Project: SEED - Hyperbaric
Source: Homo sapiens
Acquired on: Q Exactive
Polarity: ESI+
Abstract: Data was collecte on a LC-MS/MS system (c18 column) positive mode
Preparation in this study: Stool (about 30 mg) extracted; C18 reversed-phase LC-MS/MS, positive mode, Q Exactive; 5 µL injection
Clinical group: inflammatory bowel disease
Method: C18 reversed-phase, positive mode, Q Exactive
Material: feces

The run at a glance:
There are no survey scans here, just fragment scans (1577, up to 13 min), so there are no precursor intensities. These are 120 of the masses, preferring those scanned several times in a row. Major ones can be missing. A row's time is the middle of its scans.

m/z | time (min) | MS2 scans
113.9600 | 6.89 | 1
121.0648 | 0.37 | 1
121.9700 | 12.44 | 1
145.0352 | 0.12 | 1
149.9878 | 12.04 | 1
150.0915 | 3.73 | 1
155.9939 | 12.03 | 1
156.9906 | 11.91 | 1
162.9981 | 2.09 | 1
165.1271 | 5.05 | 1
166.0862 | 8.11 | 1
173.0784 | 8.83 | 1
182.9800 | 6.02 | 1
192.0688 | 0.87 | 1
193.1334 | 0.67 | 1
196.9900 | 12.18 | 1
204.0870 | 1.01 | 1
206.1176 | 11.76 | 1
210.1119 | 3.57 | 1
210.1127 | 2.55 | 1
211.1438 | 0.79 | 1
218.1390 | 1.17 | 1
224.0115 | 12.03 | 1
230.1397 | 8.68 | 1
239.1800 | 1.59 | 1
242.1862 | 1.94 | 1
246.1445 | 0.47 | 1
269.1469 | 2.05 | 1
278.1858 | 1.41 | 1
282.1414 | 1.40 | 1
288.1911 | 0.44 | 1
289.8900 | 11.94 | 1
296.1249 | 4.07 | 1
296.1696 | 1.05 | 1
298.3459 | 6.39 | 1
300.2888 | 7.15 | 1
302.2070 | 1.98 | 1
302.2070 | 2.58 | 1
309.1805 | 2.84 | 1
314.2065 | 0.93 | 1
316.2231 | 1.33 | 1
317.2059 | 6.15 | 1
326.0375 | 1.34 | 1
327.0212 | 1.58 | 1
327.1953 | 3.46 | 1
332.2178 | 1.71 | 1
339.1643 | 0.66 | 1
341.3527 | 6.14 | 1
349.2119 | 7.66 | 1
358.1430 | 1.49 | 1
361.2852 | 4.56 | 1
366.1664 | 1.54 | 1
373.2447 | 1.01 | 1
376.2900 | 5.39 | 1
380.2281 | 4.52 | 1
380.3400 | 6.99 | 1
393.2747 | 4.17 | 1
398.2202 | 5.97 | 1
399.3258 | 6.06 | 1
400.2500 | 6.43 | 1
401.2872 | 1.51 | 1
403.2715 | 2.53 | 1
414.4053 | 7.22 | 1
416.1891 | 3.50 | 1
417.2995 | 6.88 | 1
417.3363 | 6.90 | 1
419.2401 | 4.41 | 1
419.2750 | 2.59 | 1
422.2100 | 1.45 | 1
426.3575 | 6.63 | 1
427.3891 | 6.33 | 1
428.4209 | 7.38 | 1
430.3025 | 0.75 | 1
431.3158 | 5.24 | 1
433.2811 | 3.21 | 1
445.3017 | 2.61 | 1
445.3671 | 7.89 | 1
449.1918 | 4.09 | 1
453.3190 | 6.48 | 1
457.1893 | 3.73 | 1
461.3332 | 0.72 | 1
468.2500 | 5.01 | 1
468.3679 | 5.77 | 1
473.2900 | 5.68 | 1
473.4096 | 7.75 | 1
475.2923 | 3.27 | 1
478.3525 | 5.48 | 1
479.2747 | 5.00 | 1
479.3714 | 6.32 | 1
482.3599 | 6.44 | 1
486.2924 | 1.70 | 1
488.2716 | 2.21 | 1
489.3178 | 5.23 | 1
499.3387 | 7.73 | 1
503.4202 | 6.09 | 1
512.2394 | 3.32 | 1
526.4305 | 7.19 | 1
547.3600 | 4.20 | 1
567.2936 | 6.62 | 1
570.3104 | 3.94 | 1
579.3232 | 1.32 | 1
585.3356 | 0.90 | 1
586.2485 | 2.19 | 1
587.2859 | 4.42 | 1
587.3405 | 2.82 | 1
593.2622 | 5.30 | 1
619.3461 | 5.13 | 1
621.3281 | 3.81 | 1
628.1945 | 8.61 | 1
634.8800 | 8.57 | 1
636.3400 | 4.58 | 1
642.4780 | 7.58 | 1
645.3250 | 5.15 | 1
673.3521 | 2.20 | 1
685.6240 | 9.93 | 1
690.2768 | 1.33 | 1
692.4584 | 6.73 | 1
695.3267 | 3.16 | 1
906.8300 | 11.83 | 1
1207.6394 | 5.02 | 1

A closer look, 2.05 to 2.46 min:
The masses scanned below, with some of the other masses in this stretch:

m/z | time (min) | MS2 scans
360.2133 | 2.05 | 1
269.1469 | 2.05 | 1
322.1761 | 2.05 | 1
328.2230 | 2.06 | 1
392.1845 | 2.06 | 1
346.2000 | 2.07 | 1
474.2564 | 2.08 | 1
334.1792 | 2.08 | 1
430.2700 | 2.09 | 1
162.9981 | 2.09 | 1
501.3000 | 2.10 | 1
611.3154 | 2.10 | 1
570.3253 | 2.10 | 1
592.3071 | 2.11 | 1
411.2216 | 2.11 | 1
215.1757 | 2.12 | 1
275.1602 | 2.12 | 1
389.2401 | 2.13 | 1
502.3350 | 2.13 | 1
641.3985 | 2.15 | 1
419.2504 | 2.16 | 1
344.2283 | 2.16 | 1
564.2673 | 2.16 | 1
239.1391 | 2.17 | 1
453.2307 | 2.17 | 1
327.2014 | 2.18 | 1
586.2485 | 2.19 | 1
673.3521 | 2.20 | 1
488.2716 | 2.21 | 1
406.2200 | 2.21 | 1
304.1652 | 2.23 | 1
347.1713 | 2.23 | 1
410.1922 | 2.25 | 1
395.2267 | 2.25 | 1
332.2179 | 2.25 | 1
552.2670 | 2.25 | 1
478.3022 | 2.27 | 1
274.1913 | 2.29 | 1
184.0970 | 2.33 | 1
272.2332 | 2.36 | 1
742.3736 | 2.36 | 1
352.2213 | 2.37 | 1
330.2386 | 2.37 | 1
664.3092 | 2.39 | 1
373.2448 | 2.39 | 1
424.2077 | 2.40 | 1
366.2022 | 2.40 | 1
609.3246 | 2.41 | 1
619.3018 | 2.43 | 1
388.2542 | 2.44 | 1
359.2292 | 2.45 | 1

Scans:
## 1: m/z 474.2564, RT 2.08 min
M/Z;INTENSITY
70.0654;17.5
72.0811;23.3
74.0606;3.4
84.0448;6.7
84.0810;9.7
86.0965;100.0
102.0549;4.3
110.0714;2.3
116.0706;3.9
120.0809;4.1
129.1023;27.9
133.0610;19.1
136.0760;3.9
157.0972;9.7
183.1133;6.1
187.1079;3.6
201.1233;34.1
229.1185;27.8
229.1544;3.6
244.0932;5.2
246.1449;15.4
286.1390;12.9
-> Ion formula probably C20H36N5O8+.
Peak assignments: 286.1390: C12H20N3O5+; 246.1449: C10H20N3O4+; 244.0932: C9H14N3O5+; 229.1185: C10H17N2O4+; 201.1233: C9H17N2O3+; 183.1133: C9H15N2O2+; 157.0972: C7H13N2O2+; 133.0610: C4H9N2O3+; 129.1023: C6H13N2O+; 120.0809: C8H10N+; 102.0549: C4H8NO2+; 86.0965: C5H12N+; 84.0810: C5H10N+; 84.0448: C4H6NO+; 72.0811: C4H10N+; 70.0654: C4H8N+

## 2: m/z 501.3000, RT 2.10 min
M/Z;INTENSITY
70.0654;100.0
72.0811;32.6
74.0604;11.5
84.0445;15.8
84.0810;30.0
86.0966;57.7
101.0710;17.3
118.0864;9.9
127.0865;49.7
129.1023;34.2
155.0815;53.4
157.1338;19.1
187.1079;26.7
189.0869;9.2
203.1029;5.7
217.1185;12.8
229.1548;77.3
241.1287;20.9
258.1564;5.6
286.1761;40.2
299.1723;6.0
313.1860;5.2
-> Likely formula C22H40N6O7 ([M+H]+, ion C22H41N6O7+). This scan alone may not settle the call.
Structure candidates for C22H40N6O7 [M+H]+, most likely first: CCC(C)C(NC(=O)C(C)N)C(=O)NC(CCC(N)=O)C(=O)NC(C)C(=O)NC(C(=O)O)C(C)C, p=13%; CC(C)CC(NC(=O)C(C)N)C(=O)NC(CCC(N)=O)C(=O)NC(C)C(=O)NC(C(=O)O)C(C)C (in silico), p=5%; something else, p=82%
Peak assignments: 313.1860: C14H25N4O4+; 299.1723: C13H23N4O4+; 286.1761: C13H24N3O4+; 258.1564: C10H20N5O3+; 229.1548: C11H21N2O3+; 217.1185: C9H17N2O4+; 203.1029: C8H15N2O4+; 189.0869: C7H13N2O4+; 187.1079: C8H15N2O3+; 157.1338: C8H17N2O+; 155.0815: C7H11N2O2+; 129.1023: C6H13N2O+; 127.0865: C6H11N2O+; 118.0864: C5H12NO2+; 101.0710: C4H9N2O+; 86.0966: C5H12N+; 84.0810: C5H10N+; 84.0445: C4H6NO+; 74.0604: C3H8NO+; 72.0811: C4H10N+; 70.0654: C4H8N+

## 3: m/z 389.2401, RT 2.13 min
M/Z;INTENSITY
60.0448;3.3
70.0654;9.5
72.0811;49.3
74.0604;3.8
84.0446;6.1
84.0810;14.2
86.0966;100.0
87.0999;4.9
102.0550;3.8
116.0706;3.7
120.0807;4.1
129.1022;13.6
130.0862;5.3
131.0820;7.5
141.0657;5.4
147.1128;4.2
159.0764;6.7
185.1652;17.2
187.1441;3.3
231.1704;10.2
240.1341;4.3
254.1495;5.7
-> Likely formula C17H32N4O6 ([M+H]+, ion C17H33N4O6+).
Peak assignments: 254.1495: C12H20N3O3+; 240.1341: C11H18N3O3+; 231.1704: C11H23N2O3+; 185.1652: C10H21N2O+; 159.0764: C6H11N2O3+; 147.1128: C6H15N2O2+; 141.0657: C6H9N2O2+; 131.0820: C5H11N2O2+; 130.0862: C6H12NO2+; 129.1022: C6H13N2O+; 120.0807: C8H10N+; 86.0966: C5H12N+; 84.0810: C5H10N+; 84.0446: C4H6NO+; 72.0811: C4H10N+; 70.0654: C4H8N+

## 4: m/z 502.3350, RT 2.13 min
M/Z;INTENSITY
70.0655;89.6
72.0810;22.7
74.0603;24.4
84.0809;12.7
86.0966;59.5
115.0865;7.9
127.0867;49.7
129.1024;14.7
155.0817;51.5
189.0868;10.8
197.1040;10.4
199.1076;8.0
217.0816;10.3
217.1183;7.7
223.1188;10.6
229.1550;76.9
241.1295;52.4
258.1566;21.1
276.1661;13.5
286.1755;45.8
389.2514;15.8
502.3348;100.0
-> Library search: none. Formula: undetermined. Small ions: 155.0817 C7H11N2O2+, 129.1024 C6H13N2O+, 127.0867 C6H11N2O+, 115.0865 C5H11N2O+, 86.0966 C5H12N+, 84.0809 C5H10N+, 74.0603 C3H8NO+, 72.0810 C4H10N+, 70.0655 C4H8N+. Often a marker: 86.0966 (leucine or isoleucine immonium), 70.0655 (proline immonium); isomers are possible.

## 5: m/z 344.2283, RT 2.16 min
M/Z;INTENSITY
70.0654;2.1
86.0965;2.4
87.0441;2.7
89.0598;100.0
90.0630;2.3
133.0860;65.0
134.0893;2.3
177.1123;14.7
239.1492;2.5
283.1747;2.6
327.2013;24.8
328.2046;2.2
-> heptaethylene glycol, OCCOCCOCCOCCOCCOCCOCCO or a close isomer (C14H30O8, [M+NH4]+). Likely class: Organooxygen compounds.
Structure candidates for C14H30O8 [M+NH4]+, most likely first: heptaethylene glycol, OCCOCCOCCOCCOCCOCCOCCO, p=48%; something else, p=52%
Peak assignments: 327.2013: C14H31O8+ (loss of NH3); 177.1123: C8H17O4+; 133.0860: C6H13O3+; 89.0598: C4H9O2+

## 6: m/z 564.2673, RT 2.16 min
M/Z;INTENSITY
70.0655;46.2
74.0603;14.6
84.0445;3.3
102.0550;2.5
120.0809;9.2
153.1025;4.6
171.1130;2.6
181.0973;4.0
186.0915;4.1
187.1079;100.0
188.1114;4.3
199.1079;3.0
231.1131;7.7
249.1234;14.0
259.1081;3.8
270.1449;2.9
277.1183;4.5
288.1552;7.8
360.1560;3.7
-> Likely formula C26H37N5O9 ([M+H]+, ion C26H38N5O9+). Likely class: Polypeptides.
Structure candidates for C26H37N5O9 [M+H]+, most likely first: CC(NC(=O)C1CCCN1C(=O)C(NC(=O)C(Cc1ccccc1)NC(=O)C(N)CCC(=O)O)C(C)O)C(=O)O (in silico), p=20%; something else, p=80%
Peak assignments: 288.1552: C12H22N3O5+; 277.1183: C14H17N2O4+; 249.1234: C13H17N2O3+; 231.1131: C13H15N2O2+; 187.1079: C8H15N2O3+; 186.0915: C12H12NO+; 153.1025: C8H13N2O+; 120.0809: C8H10N+; 74.0603: C3H8NO+; 70.0655: C4H8N+

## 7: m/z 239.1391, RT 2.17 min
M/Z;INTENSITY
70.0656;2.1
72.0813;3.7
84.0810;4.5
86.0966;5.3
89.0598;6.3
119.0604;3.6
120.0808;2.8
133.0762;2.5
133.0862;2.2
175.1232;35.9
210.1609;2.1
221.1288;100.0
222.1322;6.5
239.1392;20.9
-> Likely formula C12H18N2O3 ([M+H]+, ion C12H19N2O3+). Likely class: Carboxylic acids and derivatives.
Peak assignments: 239.1392: precursor; 221.1288: C12H17N2O2+ (loss of H2O); 175.1232: C11H15N2+ (loss of CH2O2 + H2O); 86.0966: C5H12N+; 84.0810: C5H10N+

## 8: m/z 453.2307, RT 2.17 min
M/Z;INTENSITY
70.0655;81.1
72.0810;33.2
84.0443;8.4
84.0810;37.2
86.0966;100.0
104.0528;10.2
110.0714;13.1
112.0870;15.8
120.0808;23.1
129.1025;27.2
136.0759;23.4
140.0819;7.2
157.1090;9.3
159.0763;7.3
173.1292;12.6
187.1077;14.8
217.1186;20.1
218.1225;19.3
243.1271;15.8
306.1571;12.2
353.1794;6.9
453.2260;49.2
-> Ion formula probably C19H34N4NaO7+. Another ion of the same compound would help confirm this.
Peak assignments: 353.1794: C14H26N4NaO5+; 217.1186: C9H17N2O4+; 187.1077: C8H15N2O3+; 159.0763: C6H11N2O3+; 157.1090: C6H13N4O+; 140.0819: C6H10N3O+; 136.0759: C8H10NO+; 129.1025: C6H13N2O+; 120.0808: C8H10N+; 112.0870: C5H10N3+; 110.0714: C5H8N3+; 86.0966: C5H12N+; 84.0810: C5H10N+; 84.0443: C4H6NO+; 72.0810: C4H10N+; 70.0655: C4H8N+

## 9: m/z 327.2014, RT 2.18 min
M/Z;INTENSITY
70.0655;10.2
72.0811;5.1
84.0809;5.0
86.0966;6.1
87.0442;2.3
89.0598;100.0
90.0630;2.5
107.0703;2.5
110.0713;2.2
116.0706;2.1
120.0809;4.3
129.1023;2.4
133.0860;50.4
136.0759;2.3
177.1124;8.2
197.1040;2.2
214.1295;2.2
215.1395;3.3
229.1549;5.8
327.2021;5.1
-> Appears at about the same time as scan 5, and the two masses fit one molecule, C14H30O8, as [M+NH4]+ there and [M+H]+ here. From this scan alone: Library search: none. Formula: undetermined. Small ions: 133.0860 C6H13O3+, 89.0598 C4H9O2+, 86.0966 C5H12N+, 72.0811 C4H10N+, 70.0655 C4H8N+. Often a marker: 133.0860 (polyethylene glycol unit), 89.0598 (polyethylene glycol unit); isomers are possible.

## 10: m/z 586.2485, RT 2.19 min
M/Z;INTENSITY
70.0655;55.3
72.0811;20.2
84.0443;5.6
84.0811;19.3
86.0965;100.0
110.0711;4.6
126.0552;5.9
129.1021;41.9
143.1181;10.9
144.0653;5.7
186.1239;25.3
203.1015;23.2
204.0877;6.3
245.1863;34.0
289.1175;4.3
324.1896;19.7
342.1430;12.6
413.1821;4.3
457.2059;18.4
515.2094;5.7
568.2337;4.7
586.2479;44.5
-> Appears at about the same time as scan 6, and together they fit one molecule, C26H37N5O9, as [M+H]+ there and [M+Na]+ here. So this ion is probably C26H37N5NaO9+.
Peak assignments: 586.2479: precursor; 515.2094: C23H32N4NaO8+ (loss of C3H5NO); 457.2059: C21H30N4NaO6+; 342.1430: C16H21N3NaO4+; 324.1896: C14H27N3NaO4+; 289.1175: C15H17N2O4+; 245.1863: C12H25N2O3+; 186.1239: C8H16N3O2+; 144.0653: C6H10NO3+; 143.1181: C7H15N2O+; 129.1021: C6H13N2O+; 126.0552: C6H8NO2+; 110.0711: C5H8N3+; 86.0965: C5H12N+; 84.0811: C5H10N+; 84.0443: C4H6NO+; 72.0811: C4H10N+; 70.0655: C4H8N+

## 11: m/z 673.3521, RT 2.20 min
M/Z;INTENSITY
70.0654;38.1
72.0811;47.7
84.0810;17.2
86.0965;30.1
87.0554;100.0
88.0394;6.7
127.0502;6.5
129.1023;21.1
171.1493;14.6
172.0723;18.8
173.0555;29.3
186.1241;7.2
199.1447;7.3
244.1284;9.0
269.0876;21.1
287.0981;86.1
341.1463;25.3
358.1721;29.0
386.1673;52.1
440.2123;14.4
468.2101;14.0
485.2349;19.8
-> Likely formula C28H48N8O11 ([M+H]+, ion C28H49N8O11+). Likely class: Carboxylic acids and derivatives.
Peak assignments: 485.2349: C20H33N6O8+; 468.2101: C20H30N5O8+; 244.1284: C10H18N3O4+; 199.1447: C10H19N2O2+; 186.1241: C8H16N3O2+; 173.0555: C6H9N2O4+; 172.0723: C6H10N3O3+; 171.1493: C9H19N2O+; 129.1023: C6H13N2O+; 127.0502: C5H7N2O2+; 88.0394: C3H6NO2+; 87.0554: C3H7N2O+; 86.0965: C5H12N+; 84.0810: C5H10N+; 72.0811: C4H10N+; 70.0654: C4H8N+

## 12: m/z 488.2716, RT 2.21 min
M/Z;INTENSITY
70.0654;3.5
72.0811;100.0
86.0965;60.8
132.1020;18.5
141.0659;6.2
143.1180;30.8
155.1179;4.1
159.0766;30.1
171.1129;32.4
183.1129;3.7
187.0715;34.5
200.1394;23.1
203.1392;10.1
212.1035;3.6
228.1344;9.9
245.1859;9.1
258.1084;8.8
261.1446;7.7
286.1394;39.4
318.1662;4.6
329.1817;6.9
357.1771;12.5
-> Likely formula C21H37N5O8 ([M+H]+, ion C21H38N5O8+). Likely class: Carboxylic acids and derivatives.
Structure candidates for C21H37N5O8 [M+H]+, most likely first: CC(C)CC(NC(=O)C(C)NC(=O)C(CC(=O)O)NC(=O)C(C)NC(=O)C(N)C(C)C)C(=O)O (in silico), p=10%; something else, p=90%
Peak assignments: 357.1771: C15H25N4O6+; 329.1817: C14H25N4O5+; 318.1662: C13H24N3O6+; 286.1394: C12H20N3O5+; 261.1446: C11H21N2O5+; 258.1084: C10H16N3O5+; 245.1859: C12H25N2O3+; 228.1344: C10H18N3O3+; 203.1392: C9H19N2O3+; 200.1394: C9H18N3O2+; 187.0715: C7H11N2O4+; 171.1129: C8H15N2O2+; 159.0766: C6H11N2O3+; 155.1179: C8H15N2O+; 143.1180: C7H15N2O+; 141.0659: C6H9N2O2+; 132.1020: C6H14NO2+; 86.0965: C5H12N+; 72.0811: C4H10N+

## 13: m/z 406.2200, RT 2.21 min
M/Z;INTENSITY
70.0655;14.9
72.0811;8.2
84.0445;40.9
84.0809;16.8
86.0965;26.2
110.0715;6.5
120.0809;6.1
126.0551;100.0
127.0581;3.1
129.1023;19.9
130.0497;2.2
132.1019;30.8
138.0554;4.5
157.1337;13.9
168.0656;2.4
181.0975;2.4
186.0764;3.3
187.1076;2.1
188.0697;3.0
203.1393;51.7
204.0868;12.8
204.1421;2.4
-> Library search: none. Formula: undetermined. Small ions: 157.1337 C8H17N2O+, 132.1019 C6H14NO2+, 129.1023 C6H13N2O+, 126.0551 C6H8NO2+, 120.0809 C8H10N+, 110.0715 C5H8N3+, 86.0965 C5H12N+, 84.0809 C5H10N+, 84.0445 C4H6NO+, 72.0811 C4H10N+, 70.0655 C4H8N+. Often a marker: 86.0965 (leucine or isoleucine immonium), 84.0809 (lysine or pipecolate immonium), 84.0445 (glutamate or glutamine fragment); isomers are possible.

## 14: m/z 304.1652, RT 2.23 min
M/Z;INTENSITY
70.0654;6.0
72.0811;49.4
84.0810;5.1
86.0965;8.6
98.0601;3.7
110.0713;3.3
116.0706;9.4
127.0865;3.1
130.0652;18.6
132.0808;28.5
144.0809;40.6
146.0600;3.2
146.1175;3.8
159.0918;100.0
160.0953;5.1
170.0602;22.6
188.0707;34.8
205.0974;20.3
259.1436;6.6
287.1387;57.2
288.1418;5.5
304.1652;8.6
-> Likely Val-trp, CC(C)C(N)C(=O)NC(Cc1c[nH]c2ccccc12)C(=O)O or a close isomer (C16H21N3O3, [M+H]+). Likely class: Carboxylic acids and derivatives.
Peak assignments: 304.1652: precursor; 287.1387: C16H19N2O3+ (loss of NH3); 259.1436: C15H19N2O2+ (loss of CH3NO); 205.0974: C11H13N2O2+ (loss of C5H9NO); 188.0707: C11H10NO2+; 170.0602: C11H8NO+; 159.0918: C10H11N2+; 144.0809: C10H10N+; 132.0808: C9H10N+; 130.0652: C9H8N+; 116.0706: C5H10NO2+; 86.0965: C5H12N+; 84.0810: C5H10N+; 72.0811: C4H10N+; 70.0654: C4H8N+

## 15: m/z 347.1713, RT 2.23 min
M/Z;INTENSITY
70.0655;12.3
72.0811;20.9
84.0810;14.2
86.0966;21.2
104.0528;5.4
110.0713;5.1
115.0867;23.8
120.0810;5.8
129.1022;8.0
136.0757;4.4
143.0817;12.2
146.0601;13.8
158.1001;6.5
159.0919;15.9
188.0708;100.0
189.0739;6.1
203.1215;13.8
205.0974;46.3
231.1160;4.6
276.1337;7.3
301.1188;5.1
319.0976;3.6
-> Likely CC(N)C(=O)NC(C)C(=O)NC(Cc1c[nH]c2ccccc12)C(=O)O or a close isomer (C17H22N4O4, [M+H]+).
Peak assignments: 301.1188: C16H17N2O4+ (loss of CH6N2); 276.1337: C14H18N3O3+ (loss of C3H5NO); 205.0974: C11H13N2O2+; 188.0708: C11H10NO2+; 159.0919: C10H11N2+; 146.0601: C9H8NO+; 143.0817: C6H11N2O2+; 136.0757: C8H10NO+; 129.1022: C6H13N2O+; 120.0810: C8H10N+; 115.0867: C5H11N2O+; 110.0713: C5H8N3+; 86.0966: C5H12N+; 84.0810: C5H10N+; 72.0811: C4H10N+; 70.0655: C4H8N+

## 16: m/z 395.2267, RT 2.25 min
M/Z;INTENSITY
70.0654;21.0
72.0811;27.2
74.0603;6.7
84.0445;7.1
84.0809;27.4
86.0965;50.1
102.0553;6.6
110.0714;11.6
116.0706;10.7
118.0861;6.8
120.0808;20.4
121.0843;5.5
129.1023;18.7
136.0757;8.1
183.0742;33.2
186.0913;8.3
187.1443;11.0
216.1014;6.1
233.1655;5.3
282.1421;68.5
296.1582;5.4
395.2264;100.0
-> Ion formula probably C17H32N4NaO5+.
Peak assignments: 395.2264: precursor; 296.1582: C12H23N3NaO4+ (loss of C5H9NO); 282.1421: C11H21N3NaO4+; 233.1655: C14H21N2O+; 216.1014: C13H14NO2+; 187.1443: C9H19N2O2+; 186.0913: C12H12NO+; 183.0742: C6H12N2NaO3+; 136.0757: C8H10NO+; 129.1023: C6H13N2O+; 120.0808: C8H10N+; 118.0861: C5H12NO2+; 116.0706: C5H10NO2+; 110.0714: C5H8N3+; 102.0553: C4H8NO2+; 86.0965: C5H12N+; 84.0809: C5H10N+; 84.0445: C4H6NO+; 74.0603: C3H8NO+; 72.0811: C4H10N+; 70.0654: C4H8N+

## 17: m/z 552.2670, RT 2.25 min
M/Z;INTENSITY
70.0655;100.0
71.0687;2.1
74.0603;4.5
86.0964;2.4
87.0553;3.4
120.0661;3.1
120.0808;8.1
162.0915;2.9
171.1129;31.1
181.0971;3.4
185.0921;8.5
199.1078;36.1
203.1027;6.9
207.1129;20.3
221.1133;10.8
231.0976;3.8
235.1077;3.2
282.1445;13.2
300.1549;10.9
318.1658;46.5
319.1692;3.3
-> Likely formula C25H37N5O9 ([M+H]+, ion C25H38N5O9+). Likely class: Polypeptides.
Structure candidates for C25H37N5O9 [M+H]+, most likely first: CC(O)C(NC(=O)C(NC(=O)C1CCCN1C(=O)C(Cc1ccccc1)NC(=O)C(N)CO)C(C)O)C(=O)O (in silico), p=20%; something else, p=80%
Peak assignments: 318.1658: C13H24N3O6+; 300.1549: C13H22N3O5+; 282.1445: C13H20N3O4+; 221.1133: C8H17N2O5+; 207.1129: C11H15N2O2+; 203.1027: C8H15N2O4+; 199.1078: C9H15N2O3+; 185.0921: C8H13N2O3+; 171.1129: C8H15N2O2+; 120.0808: C8H10N+; 74.0603: C3H8NO+; 70.0655: C4H8N+

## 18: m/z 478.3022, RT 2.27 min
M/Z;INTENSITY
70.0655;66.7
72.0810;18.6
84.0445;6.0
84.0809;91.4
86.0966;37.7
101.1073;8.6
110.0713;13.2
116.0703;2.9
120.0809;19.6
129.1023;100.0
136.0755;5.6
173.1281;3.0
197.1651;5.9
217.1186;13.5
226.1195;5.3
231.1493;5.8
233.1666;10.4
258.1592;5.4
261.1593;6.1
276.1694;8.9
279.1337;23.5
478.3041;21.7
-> Likely formula C24H39N5O5 ([M+H]+, ion C24H40N5O5+).
Peak assignments: 478.3041: precursor; 279.1337: C14H19N2O4+; 276.1694: C15H22N3O2+; 261.1593: C15H21N2O2+; 258.1592: C15H20N3O+; 231.1493: C14H19N2O+; 226.1195: C10H16N3O3+; 217.1186: C9H17N2O4+; 197.1651: C11H21N2O+; 136.0755: C8H10NO+; 129.1023: C6H13N2O+; 120.0809: C8H10N+; 110.0713: C5H8N3+; 101.1073: C5H13N2+; 86.0966: C5H12N+; 84.0809: C5H10N+; 84.0445: C4H6NO+; 72.0810: C4H10N+; 70.0655: C4H8N+

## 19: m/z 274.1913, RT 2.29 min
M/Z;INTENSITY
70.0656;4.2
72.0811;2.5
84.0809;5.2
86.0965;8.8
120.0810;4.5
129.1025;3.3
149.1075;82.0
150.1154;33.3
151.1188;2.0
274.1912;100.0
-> Level 4: C16H23N3O | [M+H]+.
Peak assignments: 274.1912: precursor; 150.1154: C9H14N2+•; 149.1075: C9H13N2+; 120.0810: C8H10N+; 86.0965: C5H12N+; 84.0809: C5H10N+; 70.0656: C4H8N+

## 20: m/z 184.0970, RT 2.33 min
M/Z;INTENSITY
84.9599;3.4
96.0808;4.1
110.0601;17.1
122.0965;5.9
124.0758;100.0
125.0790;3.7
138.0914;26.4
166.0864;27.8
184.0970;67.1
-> Likely formula C9H13NO3 ([M+H]+, ion C9H14NO3+).
Structure candidates for C9H13NO3 [M+H]+, most likely first: CC1(C)OC(=O)C2C(=O)NCCC21, p=7%; O=C(O)CC12CCCN1C(=O)CC2 (in silico), p=4%; something else, p=89%
Peak assignments: 184.0970: precursor; 166.0864: C9H12NO2+ (loss of H2O); 138.0914: C8H12NO+ (loss of CH2O2); 124.0758: C7H10NO+ (loss of C2H4O2); 122.0965: C8H12N+ (loss of CH2O3); 110.0601: C6H8NO+ (loss of C3H6O2); 96.0808: C6H10N+ (loss of C3H4O3)

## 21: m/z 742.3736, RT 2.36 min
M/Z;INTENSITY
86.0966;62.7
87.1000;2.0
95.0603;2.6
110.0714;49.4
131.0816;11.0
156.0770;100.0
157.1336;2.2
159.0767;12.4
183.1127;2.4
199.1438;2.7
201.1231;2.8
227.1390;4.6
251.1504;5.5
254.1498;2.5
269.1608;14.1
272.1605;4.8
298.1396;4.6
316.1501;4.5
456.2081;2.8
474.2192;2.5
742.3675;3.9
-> The ion is C31H52N9O12+. Likely class: Polypeptides.
Peak assignments: 742.3675: precursor; 316.1501: C13H22N3O6+; 298.1396: C13H20N3O5+; 272.1605: C12H22N3O4+; 269.1608: C12H21N4O3+; 251.1504: C12H19N4O2+; 227.1390: C11H19N2O3+; 159.0767: C6H11N2O3+; 156.0770: C6H10N3O2+; 131.0816: C5H11N2O2+; 110.0714: C5H8N3+; 86.0966: C5H12N+

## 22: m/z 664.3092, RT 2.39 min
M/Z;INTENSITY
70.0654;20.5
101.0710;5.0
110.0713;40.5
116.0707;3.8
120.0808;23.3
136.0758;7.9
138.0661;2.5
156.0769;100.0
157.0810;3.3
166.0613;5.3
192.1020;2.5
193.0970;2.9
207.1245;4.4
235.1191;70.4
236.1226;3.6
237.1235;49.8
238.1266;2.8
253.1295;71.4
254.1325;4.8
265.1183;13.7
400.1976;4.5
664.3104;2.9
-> Likely formula C33H41N7O8 ([M+H]+, ion C33H42N7O8+). Likely class: Polypeptides.
Structure candidates for C33H41N7O8 [M+H]+, most likely first: CC(O)C(N)C(=O)NC(Cc1ccc(O)cc1)C(=O)NC(Cc1ccccc1)C(=O)N1CCCC1C(=O)NC(Cc1cnc[nH]1)C(=O)O (in silico), p=21%; something else, p=79%
Peak assignments: 664.3104: precursor; 265.1183: C13H17N2O4+; 253.1295: C11H17N4O3+; 237.1235: C12H17N2O3+; 235.1191: C11H15N4O2+; 207.1245: C10H15N4O+; 166.0613: C7H8N3O2+; 156.0769: C6H10N3O2+; 136.0758: C8H10NO+; 120.0808: C8H10N+; 110.0713: C5H8N3+; 101.0710: C4H9N2O+; 70.0654: C4H8N+

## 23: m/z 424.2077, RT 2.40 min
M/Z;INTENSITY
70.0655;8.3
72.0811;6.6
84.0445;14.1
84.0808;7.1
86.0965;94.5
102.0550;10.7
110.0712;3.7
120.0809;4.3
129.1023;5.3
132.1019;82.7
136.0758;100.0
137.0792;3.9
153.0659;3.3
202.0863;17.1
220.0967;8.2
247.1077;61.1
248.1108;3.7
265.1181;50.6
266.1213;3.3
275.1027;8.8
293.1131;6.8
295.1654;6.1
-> [M+H]+ of C20H29N3O7; a weak lead is Glu-Leu-Tyr, CC(C)CC(NC(=O)C(N)CCC(=O)O)C(=O)NC(Cc1ccc(O)cc1)C(=O)O or something close to it. Likely class: Polypeptides.
Peak assignments: 295.1654: C15H23N2O4+; 293.1131: C14H17N2O5+; 275.1027: C14H15N2O4+; 265.1181: C13H17N2O4+; 247.1077: C13H15N2O3+; 220.0967: C12H14NO3+; 202.0863: C12H12NO2+; 136.0758: C8H10NO+; 132.1019: C6H14NO2+; 129.1023: C6H13N2O+; 120.0809: C8H10N+; 102.0550: C4H8NO2+; 86.0965: C5H12N+; 84.0808: C5H10N+; 84.0445: C4H6NO+; 72.0811: C4H10N+; 70.0655: C4H8N+

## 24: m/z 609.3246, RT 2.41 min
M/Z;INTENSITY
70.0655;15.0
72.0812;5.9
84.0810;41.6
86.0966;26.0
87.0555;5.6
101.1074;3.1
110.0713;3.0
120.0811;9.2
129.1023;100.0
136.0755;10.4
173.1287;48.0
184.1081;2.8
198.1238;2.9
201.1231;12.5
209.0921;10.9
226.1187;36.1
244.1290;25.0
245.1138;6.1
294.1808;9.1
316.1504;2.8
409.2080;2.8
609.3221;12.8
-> The ion is C28H45N6O9+.
Peak assignments: 609.3221: precursor; 294.1808: C15H24N3O3+; 244.1290: C10H18N3O4+; 226.1187: C10H16N3O3+; 209.0921: C10H13N2O3+; 201.1231: C9H17N2O3+; 173.1287: C8H17N2O2+; 136.0755: C8H10NO+; 129.1023: C6H13N2O+; 120.0811: C8H10N+; 87.0555: C3H7N2O+; 86.0966: C5H12N+; 84.0810: C5H10N+; 72.0812: C4H10N+; 70.0655: C4H8N+

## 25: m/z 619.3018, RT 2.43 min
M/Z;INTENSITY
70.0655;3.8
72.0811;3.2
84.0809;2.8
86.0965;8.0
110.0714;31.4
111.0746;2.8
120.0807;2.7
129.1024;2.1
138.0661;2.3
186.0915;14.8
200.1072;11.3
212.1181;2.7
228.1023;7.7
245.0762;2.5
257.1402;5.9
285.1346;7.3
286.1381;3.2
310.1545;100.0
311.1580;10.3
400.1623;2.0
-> The ion at 310.1545 would be the monomer if this is a proton-bound dimer. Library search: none. Formula: undetermined. Small ions: 110.0714 C5H8N3+, 86.0965 C5H12N+. Often a marker: 110.0714 (histidine immonium); isomers are possible.

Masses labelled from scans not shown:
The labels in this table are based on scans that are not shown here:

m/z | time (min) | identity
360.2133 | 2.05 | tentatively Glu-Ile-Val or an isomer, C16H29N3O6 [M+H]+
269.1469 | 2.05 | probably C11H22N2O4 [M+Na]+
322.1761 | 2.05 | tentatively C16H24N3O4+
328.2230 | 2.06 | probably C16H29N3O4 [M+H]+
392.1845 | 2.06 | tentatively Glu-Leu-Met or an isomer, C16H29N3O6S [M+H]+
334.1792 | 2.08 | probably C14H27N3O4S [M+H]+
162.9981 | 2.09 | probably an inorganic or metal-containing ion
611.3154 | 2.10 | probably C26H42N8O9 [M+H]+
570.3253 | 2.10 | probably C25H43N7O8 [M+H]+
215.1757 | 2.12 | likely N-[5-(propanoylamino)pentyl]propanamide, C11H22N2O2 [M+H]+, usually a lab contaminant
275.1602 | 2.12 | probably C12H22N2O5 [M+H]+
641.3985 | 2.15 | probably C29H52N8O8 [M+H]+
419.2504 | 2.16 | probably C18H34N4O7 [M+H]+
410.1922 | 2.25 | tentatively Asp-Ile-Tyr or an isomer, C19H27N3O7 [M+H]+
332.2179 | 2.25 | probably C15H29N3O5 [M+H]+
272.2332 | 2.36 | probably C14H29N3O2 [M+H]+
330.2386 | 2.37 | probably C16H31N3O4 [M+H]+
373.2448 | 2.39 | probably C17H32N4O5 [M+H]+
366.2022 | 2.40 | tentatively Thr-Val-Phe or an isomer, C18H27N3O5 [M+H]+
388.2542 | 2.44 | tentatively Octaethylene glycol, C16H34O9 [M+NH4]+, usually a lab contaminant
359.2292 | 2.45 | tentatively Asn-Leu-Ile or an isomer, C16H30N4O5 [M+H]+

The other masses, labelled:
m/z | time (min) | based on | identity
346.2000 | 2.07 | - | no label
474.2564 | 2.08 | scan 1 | tentatively C20H36N5O8+
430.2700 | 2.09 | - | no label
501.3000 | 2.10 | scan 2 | probably C22H40N6O7 [M+H]+
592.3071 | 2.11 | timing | probably [M+Na]+ of the molecule that gives 570.3253 (C25H43N7O8)
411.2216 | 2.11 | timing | probably [M+Na]+ of the molecule that gives 389.2401 (C17H32N4O6)
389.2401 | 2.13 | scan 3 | probably C17H32N4O6 [M+H]+
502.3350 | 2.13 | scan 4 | no label
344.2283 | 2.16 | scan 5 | heptaethylene glycol or an isomer, C14H30O8 [M+NH4]+, usually a lab contaminant
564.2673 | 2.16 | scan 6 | probably C26H37N5O9 [M+H]+
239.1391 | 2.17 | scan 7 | probably C12H18N2O3 [M+H]+
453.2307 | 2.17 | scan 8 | tentatively C19H34N4NaO7+
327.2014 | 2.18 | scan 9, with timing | probably [M+H]+ of the molecule that gives 344.2283 (heptaethylene glycol or an isomer), usually a lab contaminant
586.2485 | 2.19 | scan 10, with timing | probably [M+Na]+ of the molecule that gives 564.2673 (C26H37N5O9)
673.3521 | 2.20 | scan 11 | probably C28H48N8O11 [M+H]+
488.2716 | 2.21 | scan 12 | probably C21H37N5O8 [M+H]+
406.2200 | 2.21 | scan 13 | no label
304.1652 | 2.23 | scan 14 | likely Val-trp or an isomer, C16H21N3O3 [M+H]+
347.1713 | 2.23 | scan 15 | likely CC(N)C(=O)NC(C)C(=O)NC(Cc1c[nH]c2ccccc12)C(=O)O or an isomer, C17H22N4O4 [M+H]+
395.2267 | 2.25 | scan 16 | tentatively C17H32N4NaO5+
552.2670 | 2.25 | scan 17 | probably C25H37N5O9 [M+H]+
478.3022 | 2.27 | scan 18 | probably C24H39N5O5 [M+H]+
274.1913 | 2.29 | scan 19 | probably C16H23N3O [M+H]+
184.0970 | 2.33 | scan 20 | probably C9H13NO3 [M+H]+
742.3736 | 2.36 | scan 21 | C31H52N9O12+
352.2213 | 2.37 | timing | probably [M+Na]+ of the molecule that gives 330.2386 (C16H31N3O4)
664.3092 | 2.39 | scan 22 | probably C33H41N7O8 [M+H]+
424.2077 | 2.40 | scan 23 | tentatively Glu-Leu-Tyr or an isomer, C20H29N3O7 [M+H]+
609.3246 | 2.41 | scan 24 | C28H45N6O9+
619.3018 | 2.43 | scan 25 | no label

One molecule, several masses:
- At 2.10 min, 2 masses probably come from one molecule, C25H43N7O8: 570.3253 [M+H]+ and 592.3071 [M+Na]+.
- At 2.13 min, 2 masses probably come from one molecule, C17H32N4O6: 389.2401 [M+H]+ and 411.2216 [M+Na]+.
- At 2.16 min, 2 masses probably come from one molecule, heptaethylene glycol or an isomer (C14H30O8), usually a lab contaminant: 344.2283 [M+NH4]+ and 327.2014 [M+H]+.
- At 2.16 min, 2 masses probably come from one molecule, C26H37N5O9: 564.2673 [M+H]+ and 586.2485 [M+Na]+.
- At 2.37 min, 2 masses probably come from one molecule, C16H31N3O4: 330.2386 [M+H]+ and 352.2213 [M+Na]+.